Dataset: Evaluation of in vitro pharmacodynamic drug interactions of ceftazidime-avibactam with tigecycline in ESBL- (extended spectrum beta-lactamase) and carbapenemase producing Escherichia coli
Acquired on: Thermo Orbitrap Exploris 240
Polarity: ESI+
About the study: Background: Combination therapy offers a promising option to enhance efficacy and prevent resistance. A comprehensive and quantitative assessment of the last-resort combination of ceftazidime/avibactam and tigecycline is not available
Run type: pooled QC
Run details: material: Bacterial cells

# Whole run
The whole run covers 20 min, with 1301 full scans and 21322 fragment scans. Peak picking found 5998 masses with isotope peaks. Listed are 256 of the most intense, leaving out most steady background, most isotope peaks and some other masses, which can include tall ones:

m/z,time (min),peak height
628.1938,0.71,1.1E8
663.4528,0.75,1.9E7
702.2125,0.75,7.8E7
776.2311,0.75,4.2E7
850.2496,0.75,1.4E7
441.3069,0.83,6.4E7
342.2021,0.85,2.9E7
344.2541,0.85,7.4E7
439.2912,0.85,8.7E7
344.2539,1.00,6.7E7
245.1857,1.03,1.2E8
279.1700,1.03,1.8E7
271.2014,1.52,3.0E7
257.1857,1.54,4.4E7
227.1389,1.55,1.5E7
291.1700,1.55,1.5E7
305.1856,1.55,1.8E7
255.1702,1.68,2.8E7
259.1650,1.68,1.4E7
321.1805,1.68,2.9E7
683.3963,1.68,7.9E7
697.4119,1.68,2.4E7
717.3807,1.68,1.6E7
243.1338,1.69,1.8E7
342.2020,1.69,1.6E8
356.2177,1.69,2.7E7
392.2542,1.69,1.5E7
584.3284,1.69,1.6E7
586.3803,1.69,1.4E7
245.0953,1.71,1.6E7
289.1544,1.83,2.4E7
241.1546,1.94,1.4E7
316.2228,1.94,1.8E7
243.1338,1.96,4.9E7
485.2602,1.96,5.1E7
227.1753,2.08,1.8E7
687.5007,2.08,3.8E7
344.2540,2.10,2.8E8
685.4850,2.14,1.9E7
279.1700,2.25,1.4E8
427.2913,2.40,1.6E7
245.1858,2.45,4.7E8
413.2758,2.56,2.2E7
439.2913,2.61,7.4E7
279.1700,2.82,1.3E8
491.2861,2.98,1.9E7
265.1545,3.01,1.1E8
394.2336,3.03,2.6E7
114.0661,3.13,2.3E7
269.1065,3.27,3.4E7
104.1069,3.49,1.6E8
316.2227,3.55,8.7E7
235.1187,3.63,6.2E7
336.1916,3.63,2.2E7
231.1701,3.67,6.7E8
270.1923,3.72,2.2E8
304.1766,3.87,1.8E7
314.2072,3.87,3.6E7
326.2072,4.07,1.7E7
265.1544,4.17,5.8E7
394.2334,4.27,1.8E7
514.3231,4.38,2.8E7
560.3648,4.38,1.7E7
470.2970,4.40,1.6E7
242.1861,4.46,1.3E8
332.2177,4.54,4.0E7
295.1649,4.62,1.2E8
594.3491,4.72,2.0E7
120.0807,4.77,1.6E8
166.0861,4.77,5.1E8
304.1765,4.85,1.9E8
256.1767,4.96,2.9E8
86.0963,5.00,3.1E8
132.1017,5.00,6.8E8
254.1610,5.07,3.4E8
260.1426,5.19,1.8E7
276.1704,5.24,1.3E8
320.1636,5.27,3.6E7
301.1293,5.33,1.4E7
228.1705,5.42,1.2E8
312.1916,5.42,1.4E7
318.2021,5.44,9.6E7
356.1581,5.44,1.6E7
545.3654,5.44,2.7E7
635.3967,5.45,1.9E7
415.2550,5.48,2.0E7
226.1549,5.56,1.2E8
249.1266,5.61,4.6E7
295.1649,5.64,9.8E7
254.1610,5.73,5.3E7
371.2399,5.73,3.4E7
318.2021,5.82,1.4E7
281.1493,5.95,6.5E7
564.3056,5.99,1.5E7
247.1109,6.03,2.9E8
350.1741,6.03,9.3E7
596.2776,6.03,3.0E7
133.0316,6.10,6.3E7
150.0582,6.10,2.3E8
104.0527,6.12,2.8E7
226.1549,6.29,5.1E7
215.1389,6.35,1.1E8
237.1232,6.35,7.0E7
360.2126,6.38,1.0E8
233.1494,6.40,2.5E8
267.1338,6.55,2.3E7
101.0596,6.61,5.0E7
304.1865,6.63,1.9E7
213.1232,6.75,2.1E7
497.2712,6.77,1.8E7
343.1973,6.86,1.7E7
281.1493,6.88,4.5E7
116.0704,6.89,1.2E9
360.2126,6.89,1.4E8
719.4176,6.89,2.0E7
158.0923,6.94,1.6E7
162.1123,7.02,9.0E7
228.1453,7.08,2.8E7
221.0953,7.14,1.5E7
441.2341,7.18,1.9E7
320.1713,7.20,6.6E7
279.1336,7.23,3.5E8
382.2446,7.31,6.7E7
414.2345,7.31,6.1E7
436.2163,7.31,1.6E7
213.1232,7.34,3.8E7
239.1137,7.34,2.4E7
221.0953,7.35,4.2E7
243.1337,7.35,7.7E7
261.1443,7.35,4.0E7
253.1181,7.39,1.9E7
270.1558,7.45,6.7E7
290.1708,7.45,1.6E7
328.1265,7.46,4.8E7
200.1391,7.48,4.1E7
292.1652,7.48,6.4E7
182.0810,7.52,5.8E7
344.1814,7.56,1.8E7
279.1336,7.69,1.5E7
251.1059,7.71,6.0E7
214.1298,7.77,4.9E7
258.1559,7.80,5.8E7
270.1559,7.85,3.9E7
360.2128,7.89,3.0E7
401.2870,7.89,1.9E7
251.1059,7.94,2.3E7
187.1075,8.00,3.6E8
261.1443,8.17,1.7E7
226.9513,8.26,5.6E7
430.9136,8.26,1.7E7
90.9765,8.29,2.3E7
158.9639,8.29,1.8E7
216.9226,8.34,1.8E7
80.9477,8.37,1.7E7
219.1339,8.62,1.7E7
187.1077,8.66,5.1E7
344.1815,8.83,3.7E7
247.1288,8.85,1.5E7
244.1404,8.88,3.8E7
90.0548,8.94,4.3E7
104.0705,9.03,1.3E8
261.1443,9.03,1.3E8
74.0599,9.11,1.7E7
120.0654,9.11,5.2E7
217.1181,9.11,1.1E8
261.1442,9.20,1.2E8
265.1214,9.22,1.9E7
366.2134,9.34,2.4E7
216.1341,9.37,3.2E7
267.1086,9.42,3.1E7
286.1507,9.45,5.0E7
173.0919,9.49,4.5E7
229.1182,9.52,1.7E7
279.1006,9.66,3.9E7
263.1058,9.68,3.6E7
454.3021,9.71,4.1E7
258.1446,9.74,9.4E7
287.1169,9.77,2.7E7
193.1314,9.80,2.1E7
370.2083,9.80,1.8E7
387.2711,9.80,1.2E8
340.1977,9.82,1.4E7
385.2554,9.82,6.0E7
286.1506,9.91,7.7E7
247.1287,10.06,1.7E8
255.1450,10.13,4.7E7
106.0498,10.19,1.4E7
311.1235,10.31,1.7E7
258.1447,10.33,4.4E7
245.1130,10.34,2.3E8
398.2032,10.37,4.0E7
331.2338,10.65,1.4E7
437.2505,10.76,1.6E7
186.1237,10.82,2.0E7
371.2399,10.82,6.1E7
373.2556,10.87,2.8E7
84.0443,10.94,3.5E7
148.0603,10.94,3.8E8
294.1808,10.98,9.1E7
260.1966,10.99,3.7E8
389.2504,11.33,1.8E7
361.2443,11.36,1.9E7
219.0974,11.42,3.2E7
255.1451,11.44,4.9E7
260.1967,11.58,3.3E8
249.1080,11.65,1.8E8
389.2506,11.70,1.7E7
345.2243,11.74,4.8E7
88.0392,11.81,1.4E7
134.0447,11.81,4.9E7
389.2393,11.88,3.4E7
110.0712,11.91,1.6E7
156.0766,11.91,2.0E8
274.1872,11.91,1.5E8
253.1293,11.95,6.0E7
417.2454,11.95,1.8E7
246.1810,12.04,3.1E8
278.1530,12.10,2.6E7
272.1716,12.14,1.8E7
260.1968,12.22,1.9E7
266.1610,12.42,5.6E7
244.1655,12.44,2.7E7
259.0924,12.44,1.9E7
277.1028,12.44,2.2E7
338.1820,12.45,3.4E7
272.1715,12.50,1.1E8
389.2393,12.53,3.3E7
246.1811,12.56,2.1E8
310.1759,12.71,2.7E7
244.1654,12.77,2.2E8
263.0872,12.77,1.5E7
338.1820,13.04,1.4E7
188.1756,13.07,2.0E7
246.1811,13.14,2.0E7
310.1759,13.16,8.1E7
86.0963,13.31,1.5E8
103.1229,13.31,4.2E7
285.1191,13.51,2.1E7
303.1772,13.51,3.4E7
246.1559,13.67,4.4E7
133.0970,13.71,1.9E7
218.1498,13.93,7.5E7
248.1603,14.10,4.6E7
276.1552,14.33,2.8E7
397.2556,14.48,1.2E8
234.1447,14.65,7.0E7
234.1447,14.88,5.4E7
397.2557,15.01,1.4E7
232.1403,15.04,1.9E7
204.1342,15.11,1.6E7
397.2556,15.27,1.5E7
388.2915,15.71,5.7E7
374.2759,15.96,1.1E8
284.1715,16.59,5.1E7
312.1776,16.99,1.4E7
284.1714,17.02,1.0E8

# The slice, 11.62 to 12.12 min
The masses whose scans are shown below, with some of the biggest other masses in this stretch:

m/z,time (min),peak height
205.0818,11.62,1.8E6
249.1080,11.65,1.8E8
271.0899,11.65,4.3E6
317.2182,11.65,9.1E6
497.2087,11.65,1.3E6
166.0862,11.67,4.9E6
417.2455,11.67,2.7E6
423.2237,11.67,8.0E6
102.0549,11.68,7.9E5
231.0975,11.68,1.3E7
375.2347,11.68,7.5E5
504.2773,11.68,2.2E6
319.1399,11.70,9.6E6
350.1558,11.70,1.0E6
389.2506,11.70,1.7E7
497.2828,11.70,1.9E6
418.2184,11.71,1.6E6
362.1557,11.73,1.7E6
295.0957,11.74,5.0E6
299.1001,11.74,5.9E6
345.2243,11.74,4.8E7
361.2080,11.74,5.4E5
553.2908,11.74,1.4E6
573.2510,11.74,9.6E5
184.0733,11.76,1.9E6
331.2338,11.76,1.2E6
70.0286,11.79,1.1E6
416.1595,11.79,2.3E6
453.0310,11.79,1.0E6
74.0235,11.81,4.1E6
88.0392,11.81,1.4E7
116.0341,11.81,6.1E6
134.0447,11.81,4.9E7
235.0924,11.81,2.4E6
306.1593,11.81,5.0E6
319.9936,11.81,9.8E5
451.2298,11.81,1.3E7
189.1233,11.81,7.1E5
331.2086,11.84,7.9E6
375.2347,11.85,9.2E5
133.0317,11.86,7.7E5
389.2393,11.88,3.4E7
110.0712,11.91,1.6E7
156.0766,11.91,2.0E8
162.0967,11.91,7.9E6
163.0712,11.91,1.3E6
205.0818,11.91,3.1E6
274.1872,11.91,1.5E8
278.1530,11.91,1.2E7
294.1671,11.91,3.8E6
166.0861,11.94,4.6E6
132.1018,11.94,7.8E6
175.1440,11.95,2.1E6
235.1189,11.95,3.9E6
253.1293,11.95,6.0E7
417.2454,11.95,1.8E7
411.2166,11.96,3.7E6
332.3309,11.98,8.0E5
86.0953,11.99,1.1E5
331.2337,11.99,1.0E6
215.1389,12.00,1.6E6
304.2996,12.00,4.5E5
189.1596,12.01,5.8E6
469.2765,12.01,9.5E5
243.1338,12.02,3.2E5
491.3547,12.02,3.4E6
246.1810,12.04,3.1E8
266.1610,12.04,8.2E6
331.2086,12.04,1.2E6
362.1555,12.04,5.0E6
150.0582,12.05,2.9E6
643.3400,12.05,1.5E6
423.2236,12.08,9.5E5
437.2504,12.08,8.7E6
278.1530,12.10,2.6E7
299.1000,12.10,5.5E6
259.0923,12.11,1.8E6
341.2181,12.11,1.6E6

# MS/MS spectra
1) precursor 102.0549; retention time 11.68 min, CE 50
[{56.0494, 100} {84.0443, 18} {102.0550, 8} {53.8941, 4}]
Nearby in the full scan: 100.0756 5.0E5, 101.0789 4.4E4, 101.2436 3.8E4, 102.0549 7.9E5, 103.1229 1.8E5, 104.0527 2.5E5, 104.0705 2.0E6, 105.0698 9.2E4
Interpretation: Ion formula C4H8NO2+; adduct and structure open. May be an in-source fragment.
Peaks: 56.0494: C3H6N+ (loss of CH2O2) | 84.0443: C4H6NO+ (loss of H2O) | 102.0550: precursor

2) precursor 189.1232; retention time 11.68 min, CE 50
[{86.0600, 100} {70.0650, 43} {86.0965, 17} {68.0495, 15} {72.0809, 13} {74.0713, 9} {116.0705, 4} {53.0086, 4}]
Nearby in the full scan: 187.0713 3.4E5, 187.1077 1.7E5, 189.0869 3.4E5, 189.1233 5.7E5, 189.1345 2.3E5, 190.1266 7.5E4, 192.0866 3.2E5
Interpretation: Ion formula C8H17N2O3+; adduct and structure open. May be an in-source fragment.
Peaks: 68.0495: C4H6N+ | 70.0650: C4H8N+ | 72.0809: C4H10N+ | 86.0600: C4H8NO+ | 86.0965: C5H12N+ | 116.0705: C5H10NO2+ (loss of C3H7NO)

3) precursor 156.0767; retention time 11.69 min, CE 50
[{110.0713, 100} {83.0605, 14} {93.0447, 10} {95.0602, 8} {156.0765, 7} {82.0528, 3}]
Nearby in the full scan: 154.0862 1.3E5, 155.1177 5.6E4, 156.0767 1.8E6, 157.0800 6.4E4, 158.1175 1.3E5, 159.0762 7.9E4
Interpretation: Putatively histidine (C6H9N3O2, [M+H]+): NC(Cc1cnc[nH]1)C(=O)O.
Peaks: 83.0605: C4H7N2+ (piece *Cc1cnc[nH]1) | 93.0447: C5H5N2+ (loss of CH5NO2) | 95.0602: C5H7N2+ (loss of CH3NO2) | 110.0713: C5H8N3+ histidine immonium | 156.0765: precursor

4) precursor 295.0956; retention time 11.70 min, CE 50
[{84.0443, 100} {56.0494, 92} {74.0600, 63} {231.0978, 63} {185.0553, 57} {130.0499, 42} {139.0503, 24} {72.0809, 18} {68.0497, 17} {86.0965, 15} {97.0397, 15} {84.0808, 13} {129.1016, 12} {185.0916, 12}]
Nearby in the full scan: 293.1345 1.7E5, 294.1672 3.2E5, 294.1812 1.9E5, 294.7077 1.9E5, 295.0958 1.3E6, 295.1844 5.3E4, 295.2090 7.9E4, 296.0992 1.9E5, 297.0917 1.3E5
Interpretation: C10H19N2O6S+; most likely C10H18N2O6S as [M+H]+. No structure assigned.
Peaks: 56.0494: C3H6N+ | 68.0497: C4H6N+ | 72.0809: C4H10N+ | 74.0600: C3H8NO+ | 84.0443: C4H6NO+ | 84.0808: C5H10N+ | 86.0965: C5H12N+ | 97.0397: C4H5N2O+ | 129.1016: C6H13N2O+ | 130.0499: C5H8NO3+ | 139.0503: C6H7N2O2+ | 185.0553: C7H9N2O4+ | 185.0916: C8H13N2O3+ | 231.0978: C9H15N2O5+ (loss of CH4OS)
Possible structures for C10H18N2O6S [M+H]+ (probability): C[S+]([O-])CCC(NC(=O)C(N)CCC(=O)O)C(=O)O 0.10 | CS(=O)CCC(N)C(=O)NC(CCC(=O)O)C(=O)O (in silico) 0.05 | none of these 0.85

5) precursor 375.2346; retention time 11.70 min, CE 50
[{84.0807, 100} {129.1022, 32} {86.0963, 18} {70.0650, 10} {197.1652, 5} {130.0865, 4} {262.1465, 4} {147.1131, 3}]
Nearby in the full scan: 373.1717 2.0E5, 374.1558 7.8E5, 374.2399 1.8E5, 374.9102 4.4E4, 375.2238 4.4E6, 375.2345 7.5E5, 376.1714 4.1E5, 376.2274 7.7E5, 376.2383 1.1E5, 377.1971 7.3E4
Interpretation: C15H31N6O5+; most likely C15H30N6O5 as [M+H]+. No structure assigned.
Peaks: 70.0650: C4H8N+ | 84.0807: C5H10N+ | 86.0963: C5H12N+ | 129.1022: C6H13N2O+ | 130.0865: C6H12NO2+ | 197.1652: C11H21N2O+

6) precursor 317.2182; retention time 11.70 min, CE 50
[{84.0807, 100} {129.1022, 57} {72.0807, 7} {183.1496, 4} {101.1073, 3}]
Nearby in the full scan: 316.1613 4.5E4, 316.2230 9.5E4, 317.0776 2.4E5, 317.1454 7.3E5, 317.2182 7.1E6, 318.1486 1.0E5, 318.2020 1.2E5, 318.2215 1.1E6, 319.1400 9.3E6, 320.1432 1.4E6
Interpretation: C14H29N4O4+; most likely C14H28N4O4 as [M+H]+. No structure assigned.
Peaks: 72.0807: C4H10N+ | 84.0807: C5H10N+ | 129.1022: C6H13N2O+

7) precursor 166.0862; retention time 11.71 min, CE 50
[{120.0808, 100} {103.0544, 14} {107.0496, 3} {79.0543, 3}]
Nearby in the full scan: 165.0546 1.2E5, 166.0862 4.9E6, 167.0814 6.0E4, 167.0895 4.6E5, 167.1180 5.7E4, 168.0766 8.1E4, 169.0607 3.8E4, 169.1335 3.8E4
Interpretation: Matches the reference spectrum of Phenylalanine. Formula C9H11NO2, ion [M+H]+, structure NC(Cc1ccccc1)C(=O)O.
Peaks: 79.0543: C6H7+ (loss of C3H5NO2) | 103.0544: C8H7+ (loss of CH5NO2) | 107.0496: C7H7O+ (loss of C2H5NO) | 120.0808: C8H10N+ (loss of CH2O2)

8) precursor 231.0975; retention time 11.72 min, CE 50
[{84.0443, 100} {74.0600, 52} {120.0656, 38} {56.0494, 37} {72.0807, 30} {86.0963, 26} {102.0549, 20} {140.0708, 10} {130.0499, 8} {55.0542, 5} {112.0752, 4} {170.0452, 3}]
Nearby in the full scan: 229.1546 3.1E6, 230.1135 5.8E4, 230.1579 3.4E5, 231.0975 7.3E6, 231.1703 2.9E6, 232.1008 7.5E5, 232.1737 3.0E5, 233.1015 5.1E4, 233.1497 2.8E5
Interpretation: Ion formula C9H15N2O5+; adduct and structure open.
Peaks: 55.0542: C4H7+ | 56.0494: C3H6N+ | 72.0807: C4H10N+ | 74.0600: C3H8NO+ | 84.0443: C4H6NO+ | 86.0963: C5H12N+ | 102.0549: C4H8NO2+ | 120.0656: C4H10NO3+ | 130.0499: C5H8NO3+ | 140.0708: C7H10NO2+ (loss of C2H5NO3)

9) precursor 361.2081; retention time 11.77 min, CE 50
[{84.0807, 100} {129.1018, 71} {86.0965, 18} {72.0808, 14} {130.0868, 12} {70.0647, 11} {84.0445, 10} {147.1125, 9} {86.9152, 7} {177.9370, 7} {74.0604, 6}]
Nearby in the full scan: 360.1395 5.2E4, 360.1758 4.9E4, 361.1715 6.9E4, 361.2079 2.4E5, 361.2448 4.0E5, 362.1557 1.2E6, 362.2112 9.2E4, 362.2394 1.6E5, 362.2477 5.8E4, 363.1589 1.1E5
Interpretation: C15H29N4O6+; most likely C15H28N4O6 as [M+H]+. No structure assigned.
Peaks: 70.0647: C4H8N+ | 72.0808: C4H10N+ | 74.0604: C3H8NO+ | 84.0445: C4H6NO+ | 84.0807: C5H10N+ | 86.0965: C5H12N+ | 129.1018: C6H13N2O+ | 130.0868: C6H12NO2+ | 147.1125: C6H15N2O2+

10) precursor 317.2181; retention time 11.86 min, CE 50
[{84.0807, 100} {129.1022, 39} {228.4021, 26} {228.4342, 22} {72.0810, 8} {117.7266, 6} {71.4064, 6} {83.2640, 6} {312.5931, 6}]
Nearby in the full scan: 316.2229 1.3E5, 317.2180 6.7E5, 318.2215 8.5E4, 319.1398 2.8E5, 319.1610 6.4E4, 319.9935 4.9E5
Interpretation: C14H29N4O4+; most likely C14H28N4O4 as [M+H]+. No structure assigned.
Peaks: 72.0810: C4H10N+ | 84.0807: C5H10N+ | 129.1022: C6H13N2O+

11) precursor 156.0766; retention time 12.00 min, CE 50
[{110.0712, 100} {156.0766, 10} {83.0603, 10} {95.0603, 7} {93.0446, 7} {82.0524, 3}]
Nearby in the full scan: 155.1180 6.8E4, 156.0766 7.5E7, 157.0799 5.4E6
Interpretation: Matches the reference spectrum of histidine. Formula C6H9N3O2, ion [M+H]+, structure NC(Cc1cnc[nH]1)C(=O)O.
Peaks: 83.0603: C4H7N2+ (piece *Cc1cnc[nH]1) | 93.0446: C5H5N2+ (loss of CH5NO2) | 95.0603: C5H7N2+ (loss of CH3NO2) | 110.0712: C5H8N3+ histidine immonium | 156.0766: precursor

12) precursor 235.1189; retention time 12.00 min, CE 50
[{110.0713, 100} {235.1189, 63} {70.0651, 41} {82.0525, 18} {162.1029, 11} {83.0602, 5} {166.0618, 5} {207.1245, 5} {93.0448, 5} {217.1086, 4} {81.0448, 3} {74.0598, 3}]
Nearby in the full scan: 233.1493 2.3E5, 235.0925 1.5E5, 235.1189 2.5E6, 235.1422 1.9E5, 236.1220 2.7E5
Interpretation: Neutral formula C11H14N4O2 ([M+H]+); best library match Cyclo(his-pro), SMILES O=C1NC(Cc2cnc[nH]2)C(=O)N2CCCC12.
Peaks: 70.0651: C4H8N+ | 81.0448: C4H5N2+ | 83.0602: C4H7N2+ | 93.0448: C5H5N2+ | 110.0713: C5H8N3+ | 162.1029: C9H12N3+ (loss of C2H3NO2) | 166.0618: C7H8N3O2+ (loss of C4H7N) | 207.1245: C10H15N4O+ (loss of CO) | 217.1086: C11H13N4O+ (loss of H2O) | 235.1189: precursor

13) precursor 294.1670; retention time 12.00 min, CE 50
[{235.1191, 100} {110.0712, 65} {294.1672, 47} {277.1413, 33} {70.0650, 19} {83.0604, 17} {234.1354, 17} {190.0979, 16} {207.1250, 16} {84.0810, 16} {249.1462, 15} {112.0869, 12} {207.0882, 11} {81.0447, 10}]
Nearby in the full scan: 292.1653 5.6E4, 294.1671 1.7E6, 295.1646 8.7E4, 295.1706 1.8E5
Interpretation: C12H20N7O2+; most likely C12H19N7O2 as [M+H]+. No structure assigned. Likely class: Carboxylic acids and derivatives.
Peaks: 70.0650: C4H8N+ | 81.0447: C4H5N2+ | 83.0604: C4H7N2+ | 84.0810: C5H10N+ | 110.0712: C5H8N3+ | 112.0869: C5H10N3+ | 190.0979: C10H12N3O+ | 207.0882: C9H11N4O2+ (loss of C3H9N3) | 234.1354: C11H16N5O+ (loss of CH4N2O) | 235.1191: C11H15N4O2+ (loss of CH5N3) | 249.1462: C11H17N6O+ (loss of CH3NO) | 277.1413: C12H17N6O2+ (loss of NH3) | 294.1672: precursor

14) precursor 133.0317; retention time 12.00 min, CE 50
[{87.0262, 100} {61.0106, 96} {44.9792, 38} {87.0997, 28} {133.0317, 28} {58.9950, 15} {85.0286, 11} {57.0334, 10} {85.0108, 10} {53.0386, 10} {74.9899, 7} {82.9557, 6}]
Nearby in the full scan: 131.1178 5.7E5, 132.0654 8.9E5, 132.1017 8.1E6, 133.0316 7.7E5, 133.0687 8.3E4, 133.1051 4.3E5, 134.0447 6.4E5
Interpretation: Ion formula C5H9O2S+; adduct and structure open.
Peaks: 44.9792: CHS+ (loss of C4H8O2) | 53.0386: C4H5+ (loss of CH4O2S) | 57.0334: C3H5O+ (loss of C2H4OS) | 58.9950: C2H3S+ (loss of C3H6O2) | 61.0106: C2H5S+ (loss of C3H4O2) | 74.9899: C2H3OS+ (loss of C3H6O) | 85.0108: C4H5S+ (loss of CH4O2) | 85.0286: C4H5O2+ (loss of CH4S) | 87.0262: C4H7S+ (loss of CH2O2) | 133.0317: precursor

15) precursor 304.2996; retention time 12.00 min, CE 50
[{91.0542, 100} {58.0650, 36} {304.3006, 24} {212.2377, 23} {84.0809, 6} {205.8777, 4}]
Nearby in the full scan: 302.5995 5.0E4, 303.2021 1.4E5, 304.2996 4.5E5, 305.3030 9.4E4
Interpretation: Ion formula C21H38N+; adduct and structure open. Likely class: Benzene and substituted derivatives.
Peaks: 58.0650: C3H8N+ | 84.0809: C5H10N+ | 91.0542: C7H7+ | 212.2377: C14H30N+ (loss of C7H8) | 304.3006: precursor

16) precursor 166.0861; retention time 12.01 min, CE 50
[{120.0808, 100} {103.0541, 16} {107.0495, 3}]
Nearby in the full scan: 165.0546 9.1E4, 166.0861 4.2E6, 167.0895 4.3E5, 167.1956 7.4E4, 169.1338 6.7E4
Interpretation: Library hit: Phenylalanine; C9H11NO2; [M+H]+; NC(Cc1ccccc1)C(=O)O.
Peaks: 103.0541: C8H7+ (loss of CH5NO2) | 107.0495: C7H7O+ (loss of C2H5NO) | 120.0808: C8H10N+ (loss of CH2O2)

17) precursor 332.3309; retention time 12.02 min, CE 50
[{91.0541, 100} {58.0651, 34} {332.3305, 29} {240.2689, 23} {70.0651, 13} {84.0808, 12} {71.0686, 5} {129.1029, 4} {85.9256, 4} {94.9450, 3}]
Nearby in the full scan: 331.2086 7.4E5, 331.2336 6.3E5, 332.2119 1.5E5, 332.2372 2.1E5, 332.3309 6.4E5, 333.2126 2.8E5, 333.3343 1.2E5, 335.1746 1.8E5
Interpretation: Ion formula C23H42N+; adduct and structure open.
Peaks: 58.0651: C3H8N+ | 70.0651: C4H8N+ | 84.0808: C5H10N+ | 91.0541: C7H7+ | 240.2689: C16H34N+ (loss of C7H8) | 332.3305: precursor

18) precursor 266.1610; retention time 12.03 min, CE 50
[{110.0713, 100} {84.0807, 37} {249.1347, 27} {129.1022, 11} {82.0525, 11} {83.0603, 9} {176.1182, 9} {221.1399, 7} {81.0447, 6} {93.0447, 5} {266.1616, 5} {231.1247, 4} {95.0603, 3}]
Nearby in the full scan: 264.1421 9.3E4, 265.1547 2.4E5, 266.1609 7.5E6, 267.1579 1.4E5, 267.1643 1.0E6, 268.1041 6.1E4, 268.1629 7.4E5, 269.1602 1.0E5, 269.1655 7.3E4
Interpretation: Ion formula C12H20N5O2+; adduct and structure open. Likely class: Carboxylic acids and derivatives.
Peaks: 81.0447: C4H5N2+ | 83.0603: C4H7N2+ | 84.0807: C5H10N+ | 93.0447: C5H5N2+ | 110.0713: C5H8N3+ | 129.1022: C6H13N2O+ | 176.1182: C10H14N3+ (loss of C2H6N2O2) | 249.1347: C12H17N4O2+ (loss of NH3) | 266.1616: precursor

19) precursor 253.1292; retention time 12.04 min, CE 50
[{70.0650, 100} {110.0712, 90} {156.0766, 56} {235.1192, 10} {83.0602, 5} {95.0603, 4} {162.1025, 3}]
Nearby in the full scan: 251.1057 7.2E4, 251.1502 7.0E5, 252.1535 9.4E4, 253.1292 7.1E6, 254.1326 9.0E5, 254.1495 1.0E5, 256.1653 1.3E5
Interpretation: Ion formula C11H17N4O3+; adduct and structure open.
Peaks: 70.0650: C4H8N+ | 83.0602: C4H7N2+ | 110.0712: C5H8N3+ | 156.0766: C6H10N3O2+ (loss of C5H7NO) | 235.1192: C11H15N4O2+ (loss of H2O)

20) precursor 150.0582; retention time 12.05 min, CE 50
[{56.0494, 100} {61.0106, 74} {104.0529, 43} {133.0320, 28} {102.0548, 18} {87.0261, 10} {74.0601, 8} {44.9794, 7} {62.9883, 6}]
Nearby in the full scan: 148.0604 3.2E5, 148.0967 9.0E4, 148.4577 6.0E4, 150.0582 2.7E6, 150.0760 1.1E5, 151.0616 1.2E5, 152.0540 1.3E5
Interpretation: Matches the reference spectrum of Methionine. Formula C5H11NO2S, ion [M+H]+, structure CSCCC(N)C(=O)O.
Peaks: 44.9794: CHS+ | 56.0494: C3H6N+ (loss of C2H6O2S) | 61.0106: C2H5S+ (loss of C3H7NO2) | 87.0261: C4H7S+ (loss of CH5NO2) | 102.0548: C4H8NO2+ (loss of CH4S) | 104.0529: C4H10NS+ (loss of CH2O2) | 133.0320: C5H9O2S+ (loss of NH3)

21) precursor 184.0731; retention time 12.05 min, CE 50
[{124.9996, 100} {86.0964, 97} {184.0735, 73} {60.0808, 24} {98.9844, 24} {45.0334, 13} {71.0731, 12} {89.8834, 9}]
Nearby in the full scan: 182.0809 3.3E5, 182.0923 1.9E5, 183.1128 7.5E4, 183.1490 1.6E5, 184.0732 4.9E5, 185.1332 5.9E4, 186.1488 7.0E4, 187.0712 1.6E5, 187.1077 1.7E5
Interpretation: Ion formula C5H15NO4P+; adduct and structure open.
Peaks: 45.0334: C2H5O+ | 60.0808: C3H10N+ | 86.0964: C5H12N+ (loss of H3PO4) | 98.9844: H4O4P+ (loss of C5H11N) | 124.9996: C2H6O4P+ (loss of C3H9N) | 184.0735: precursor

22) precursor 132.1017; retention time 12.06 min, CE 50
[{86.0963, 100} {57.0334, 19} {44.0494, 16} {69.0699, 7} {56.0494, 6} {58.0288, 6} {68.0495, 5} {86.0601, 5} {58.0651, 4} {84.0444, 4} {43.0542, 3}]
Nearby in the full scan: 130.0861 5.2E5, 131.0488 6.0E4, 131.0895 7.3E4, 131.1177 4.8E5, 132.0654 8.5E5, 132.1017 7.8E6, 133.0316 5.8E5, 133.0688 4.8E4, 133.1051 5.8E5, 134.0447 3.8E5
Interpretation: Level 3: C6H13NO2 | [M+H]+ | Leucine or isomer | CC(C)CC(N)C(=O)O Alternative with the same formula: Norleucine (CCCCC(N)C(=O)O).
Peaks: 43.0542: C3H7+ (loss of C3H7NO2) | 44.0494: C2H6N+ (loss of C4H8O2) | 69.0699: C5H9+ (loss of CH5NO2) | 86.0963: C5H12N+ (loss of CH2O2)

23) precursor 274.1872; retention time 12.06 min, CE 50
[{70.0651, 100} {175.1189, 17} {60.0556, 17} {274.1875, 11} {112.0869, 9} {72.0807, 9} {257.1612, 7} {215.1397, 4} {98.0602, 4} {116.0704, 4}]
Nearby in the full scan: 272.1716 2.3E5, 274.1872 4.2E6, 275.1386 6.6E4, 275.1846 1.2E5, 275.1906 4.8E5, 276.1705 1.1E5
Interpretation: Ion formula C11H24N5O3+; adduct and structure open.
Peaks: 70.0651: C4H8N+ | 72.0807: C4H10N+ | 112.0869: C5H10N3+ | 175.1189: C6H15N4O2+ (loss of C5H9NO) | 215.1397: C10H19N2O3+ (loss of CH5N3) | 257.1612: C11H21N4O3+ (loss of NH3) | 274.1875: precursor

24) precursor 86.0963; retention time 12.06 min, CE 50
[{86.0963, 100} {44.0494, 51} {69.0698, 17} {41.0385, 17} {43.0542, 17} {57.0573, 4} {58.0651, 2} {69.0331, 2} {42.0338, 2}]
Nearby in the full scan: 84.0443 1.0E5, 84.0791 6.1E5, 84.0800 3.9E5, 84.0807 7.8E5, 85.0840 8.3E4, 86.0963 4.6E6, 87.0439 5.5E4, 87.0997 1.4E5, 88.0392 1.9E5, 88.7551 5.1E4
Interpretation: Ion formula C5H12N+; adduct and structure open. May be an in-source fragment.
Peaks: 41.0385: C3H5+ (loss of C2H7N) | 43.0542: C3H7+ (loss of C2H5N) | 44.0494: C2H6N+ (loss of C3H6) | 58.0651: C3H8N+ (loss of C2H4) | 69.0698: C5H9+ (loss of NH3) | 86.0963: precursor

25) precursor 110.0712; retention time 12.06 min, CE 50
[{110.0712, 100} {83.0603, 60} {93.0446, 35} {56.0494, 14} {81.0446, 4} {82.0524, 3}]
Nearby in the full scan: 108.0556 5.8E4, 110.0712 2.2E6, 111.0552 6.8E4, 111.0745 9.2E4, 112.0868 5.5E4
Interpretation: This mass peaks at the same time as that of scan 3, which has this ion among its fragments, so it may be a piece broken off in the ion source. Without that clue: Ion formula C5H8N3+; adduct and structure open. May be an in-source fragment.
Peaks: 56.0494: C3H6N+ (loss of C2H2N2) | 81.0446: C4H5N2+ (loss of CH3N) | 83.0603: C4H7N2+ (loss of HCN) | 93.0446: C5H5N2+ (loss of NH3) | 110.0712: precursor

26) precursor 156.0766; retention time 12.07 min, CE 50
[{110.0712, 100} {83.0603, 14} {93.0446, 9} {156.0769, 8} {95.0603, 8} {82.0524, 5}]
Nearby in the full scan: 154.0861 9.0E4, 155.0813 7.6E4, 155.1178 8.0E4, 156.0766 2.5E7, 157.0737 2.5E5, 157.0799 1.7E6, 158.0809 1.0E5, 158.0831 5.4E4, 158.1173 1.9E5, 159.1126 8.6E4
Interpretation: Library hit: histidine; C6H9N3O2; [M+H]+; NC(Cc1cnc[nH]1)C(=O)O.
Peaks: 83.0603: C4H7N2+ (piece *Cc1cnc[nH]1) | 93.0446: C5H5N2+ (loss of CH5NO2) | 95.0603: C5H7N2+ (loss of CH3NO2) | 110.0712: C5H8N3+ histidine immonium | 156.0769: precursor

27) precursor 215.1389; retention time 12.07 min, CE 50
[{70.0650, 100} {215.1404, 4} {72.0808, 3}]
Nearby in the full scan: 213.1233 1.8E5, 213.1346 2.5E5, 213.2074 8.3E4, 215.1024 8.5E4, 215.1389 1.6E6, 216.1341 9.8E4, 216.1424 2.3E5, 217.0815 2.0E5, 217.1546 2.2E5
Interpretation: Ion formula C10H19N2O3+; adduct and structure open. May be an in-source fragment.
Peaks: 70.0650: C4H8N+ | 215.1404: precursor

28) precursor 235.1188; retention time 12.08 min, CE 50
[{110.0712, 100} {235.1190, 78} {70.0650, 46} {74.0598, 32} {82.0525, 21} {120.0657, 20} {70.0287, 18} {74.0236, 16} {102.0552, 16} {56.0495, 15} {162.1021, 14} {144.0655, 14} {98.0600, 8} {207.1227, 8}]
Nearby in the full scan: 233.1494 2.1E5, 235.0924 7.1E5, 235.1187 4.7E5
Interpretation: Comes out with scan 13, which has this ion among its fragments, so it may be a piece formed before the scan. Without that clue: Level 3: C11H14N4O2 | [M+H]+ | Cyclo(his-pro) or isomer | O=C1NC(Cc2cnc[nH]2)C(=O)N2CCCC12.
Peaks: 70.0650: C4H8N+ | 98.0600: C5H8NO+ | 110.0712: C5H8N3+ | 162.1021: C9H12N3+ (loss of C2H3NO2) | 235.1190: precursor

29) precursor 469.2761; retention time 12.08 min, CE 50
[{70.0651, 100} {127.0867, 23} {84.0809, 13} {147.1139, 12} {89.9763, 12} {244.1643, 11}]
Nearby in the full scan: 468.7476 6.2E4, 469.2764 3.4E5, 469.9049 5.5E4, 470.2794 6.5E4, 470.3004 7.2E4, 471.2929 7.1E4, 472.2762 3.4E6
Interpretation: Ion formula C21H37N6O6+; adduct and structure open.
Peaks: 70.0651: C4H8N+ | 84.0809: C5H10N+ | 127.0867: C6H11N2O+

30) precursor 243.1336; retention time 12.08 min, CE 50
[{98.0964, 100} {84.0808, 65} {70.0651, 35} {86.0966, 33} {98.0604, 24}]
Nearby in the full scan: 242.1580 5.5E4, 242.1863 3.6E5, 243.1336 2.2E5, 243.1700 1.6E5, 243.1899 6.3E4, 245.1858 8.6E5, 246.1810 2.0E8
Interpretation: Ion formula C11H19N2O4+; adduct and structure open.
Peaks: 70.0651: C4H8N+ | 84.0808: C5H10N+ | 86.0966: C5H12N+ | 98.0604: C5H8NO+ | 98.0964: C6H12N+

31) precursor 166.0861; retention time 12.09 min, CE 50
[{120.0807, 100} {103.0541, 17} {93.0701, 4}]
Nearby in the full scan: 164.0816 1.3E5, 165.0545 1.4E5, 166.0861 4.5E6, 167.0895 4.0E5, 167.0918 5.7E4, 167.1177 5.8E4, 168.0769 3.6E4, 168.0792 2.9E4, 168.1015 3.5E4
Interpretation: Putatively Phenylalanine (C9H11NO2, [M+H]+): O=C(O)C(N)Cc1ccccc1.
Peaks: 93.0701: C7H9+ (loss of C2H3NO2) | 103.0541: C8H7+ (loss of CH5NO2) | 120.0807: C8H10N+ (loss of CH2O2)

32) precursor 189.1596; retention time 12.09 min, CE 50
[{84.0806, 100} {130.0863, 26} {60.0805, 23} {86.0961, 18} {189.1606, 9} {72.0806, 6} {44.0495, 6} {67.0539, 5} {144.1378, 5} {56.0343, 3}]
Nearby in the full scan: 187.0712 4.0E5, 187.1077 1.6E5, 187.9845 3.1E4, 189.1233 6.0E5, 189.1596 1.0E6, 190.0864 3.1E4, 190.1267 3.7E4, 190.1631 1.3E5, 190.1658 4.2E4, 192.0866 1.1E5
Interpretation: Neutral formula C9H20N2O2 ([M+H]+); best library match Nepsilon,nepsilon,nepsilon-trimethyllysine, SMILES C[N+](C)(C)CCCCC(N)C(=O)[O-].
Peaks: 60.0805: C3H10N+ protonated trimethylamine | 67.0539: C5H7+ | 84.0806: C5H10N+ | 86.0961: C5H12N+ | 130.0863: C6H12NO2+ (loss of C3H9N) | 144.1378: C8H18NO+ (loss of CH3NO) | 189.1606: precursor

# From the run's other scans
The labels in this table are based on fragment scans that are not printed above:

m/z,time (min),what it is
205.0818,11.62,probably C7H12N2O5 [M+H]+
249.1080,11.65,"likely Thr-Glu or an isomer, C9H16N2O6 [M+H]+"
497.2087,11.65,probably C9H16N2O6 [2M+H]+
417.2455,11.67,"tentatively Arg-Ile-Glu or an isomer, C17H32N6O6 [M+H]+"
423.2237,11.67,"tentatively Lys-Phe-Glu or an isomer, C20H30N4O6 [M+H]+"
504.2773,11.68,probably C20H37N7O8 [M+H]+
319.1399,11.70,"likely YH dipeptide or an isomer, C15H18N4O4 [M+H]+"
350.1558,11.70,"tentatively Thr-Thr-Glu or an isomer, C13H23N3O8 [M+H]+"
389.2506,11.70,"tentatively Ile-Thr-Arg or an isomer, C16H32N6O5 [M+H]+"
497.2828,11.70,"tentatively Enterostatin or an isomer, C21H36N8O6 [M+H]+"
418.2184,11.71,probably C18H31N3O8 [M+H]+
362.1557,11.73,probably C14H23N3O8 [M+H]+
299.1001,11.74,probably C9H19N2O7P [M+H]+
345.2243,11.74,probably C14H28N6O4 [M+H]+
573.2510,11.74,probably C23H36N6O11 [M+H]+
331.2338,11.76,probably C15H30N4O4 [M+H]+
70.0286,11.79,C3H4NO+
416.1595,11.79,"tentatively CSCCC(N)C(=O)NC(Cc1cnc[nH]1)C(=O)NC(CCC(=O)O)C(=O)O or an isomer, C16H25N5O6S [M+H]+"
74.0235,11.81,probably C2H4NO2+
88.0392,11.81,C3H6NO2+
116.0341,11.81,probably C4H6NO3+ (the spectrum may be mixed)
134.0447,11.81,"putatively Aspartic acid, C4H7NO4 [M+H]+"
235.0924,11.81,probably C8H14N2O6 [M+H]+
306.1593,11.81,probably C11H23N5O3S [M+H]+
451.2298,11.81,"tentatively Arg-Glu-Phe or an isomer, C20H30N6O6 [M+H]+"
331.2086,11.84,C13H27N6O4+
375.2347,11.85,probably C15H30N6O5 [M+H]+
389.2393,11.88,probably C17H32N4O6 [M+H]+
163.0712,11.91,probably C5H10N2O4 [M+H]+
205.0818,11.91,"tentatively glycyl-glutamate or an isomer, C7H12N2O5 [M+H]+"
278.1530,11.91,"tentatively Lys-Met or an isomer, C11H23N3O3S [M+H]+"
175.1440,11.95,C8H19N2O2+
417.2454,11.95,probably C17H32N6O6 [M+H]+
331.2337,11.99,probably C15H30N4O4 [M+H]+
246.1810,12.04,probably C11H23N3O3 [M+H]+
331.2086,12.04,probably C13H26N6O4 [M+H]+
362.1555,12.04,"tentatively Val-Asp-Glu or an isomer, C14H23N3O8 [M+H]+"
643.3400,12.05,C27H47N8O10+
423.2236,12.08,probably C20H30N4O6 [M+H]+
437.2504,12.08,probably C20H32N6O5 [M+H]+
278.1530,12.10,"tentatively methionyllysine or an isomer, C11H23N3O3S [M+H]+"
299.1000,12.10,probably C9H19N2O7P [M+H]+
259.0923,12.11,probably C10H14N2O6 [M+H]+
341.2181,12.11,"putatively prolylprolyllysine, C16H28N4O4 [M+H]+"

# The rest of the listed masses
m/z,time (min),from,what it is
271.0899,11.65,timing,probably [M+Na]+ of the molecule that gives 249.1080 (likely Thr-Glu or an isomer)
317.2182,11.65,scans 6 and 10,probably C14H28N4O4 [M+H]+
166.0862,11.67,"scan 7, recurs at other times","putatively Phenylalanine, C9H11NO2 [M+H]+ (perhaps background, or a peak's tail)"
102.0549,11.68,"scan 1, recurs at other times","C4H8NO2+ (perhaps background, or a peak's tail)"
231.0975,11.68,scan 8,C9H15N2O5+
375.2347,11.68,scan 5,probably C15H30N6O5 [M+H]+
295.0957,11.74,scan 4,probably C10H18N2O6S [M+H]+
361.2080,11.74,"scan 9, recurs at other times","probably C15H28N4O6 [M+H]+ (perhaps background, or a peak's tail)"
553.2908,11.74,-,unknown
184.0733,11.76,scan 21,C5H15NO4P+
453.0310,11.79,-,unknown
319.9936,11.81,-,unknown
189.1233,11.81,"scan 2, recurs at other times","C8H17N2O3+ (perhaps background, or a peak's tail)"
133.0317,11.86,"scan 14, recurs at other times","C5H9O2S+ (perhaps background, or a peak's tail)"
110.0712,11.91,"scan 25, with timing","C5H8N3+, probably an in-source fragment of the molecule that gives 156.0766 (putatively histidine)"
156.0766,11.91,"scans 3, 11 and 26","putatively histidine, C6H9N3O2 [M+H]+"
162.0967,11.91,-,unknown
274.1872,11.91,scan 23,C11H24N5O3+
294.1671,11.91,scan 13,probably C12H19N7O2 [M+H]+
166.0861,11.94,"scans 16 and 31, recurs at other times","putatively Phenylalanine, C9H11NO2 [M+H]+ (perhaps background, or a peak's tail)"
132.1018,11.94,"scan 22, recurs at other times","tentatively Leucine or an isomer, C6H13NO2 [M+H]+ (perhaps background, or a peak's tail)"
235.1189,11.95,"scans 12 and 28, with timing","putatively Cyclo(his-pro), C11H14N4O2 [M+H]+, though it may just be an in-source fragment of the molecule that gives 294.1671 (C12H19N7O2)"
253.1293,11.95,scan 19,C11H17N4O3+
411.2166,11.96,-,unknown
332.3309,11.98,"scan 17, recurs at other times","C23H42N+ (perhaps background, or a peak's tail)"
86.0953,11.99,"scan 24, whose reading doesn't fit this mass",unknown
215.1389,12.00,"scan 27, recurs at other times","C10H19N2O3+ (perhaps background, or a peak's tail)"
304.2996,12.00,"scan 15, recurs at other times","C21H38N+ (perhaps background, or a peak's tail)"
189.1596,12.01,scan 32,"putatively Nepsilon,nepsilon,nepsilon-trimethyllysine, C9H20N2O2 [M+H]+"
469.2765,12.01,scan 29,C21H37N6O6+
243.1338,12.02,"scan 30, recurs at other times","C11H19N2O4+ (perhaps background, or a peak's tail)"
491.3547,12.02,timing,probably [2M+H]+ of the molecule that gives 246.1810 (C11H23N3O3)
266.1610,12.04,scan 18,C12H20N5O2+
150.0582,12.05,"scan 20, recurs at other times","putatively Methionine, C5H11NO2S [M+H]+ (perhaps background, or a peak's tail)"

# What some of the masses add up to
- At 11.65 min, 2 masses probably come from one molecule, likely Thr-Glu or an isomer (C9H16N2O6): 249.1080 [M+H]+ and 271.0899 [M+Na]+.
- At 11.91 min, 2 masses probably come from one molecule, putatively histidine (C6H9N3O2): 156.0766 [M+H]+ and 110.0712 fragment.
- At 12.04 min, 2 masses probably come from one molecule, C11H23N3O3: 246.1810 [M+H]+ and 491.3547 [2M+H]+.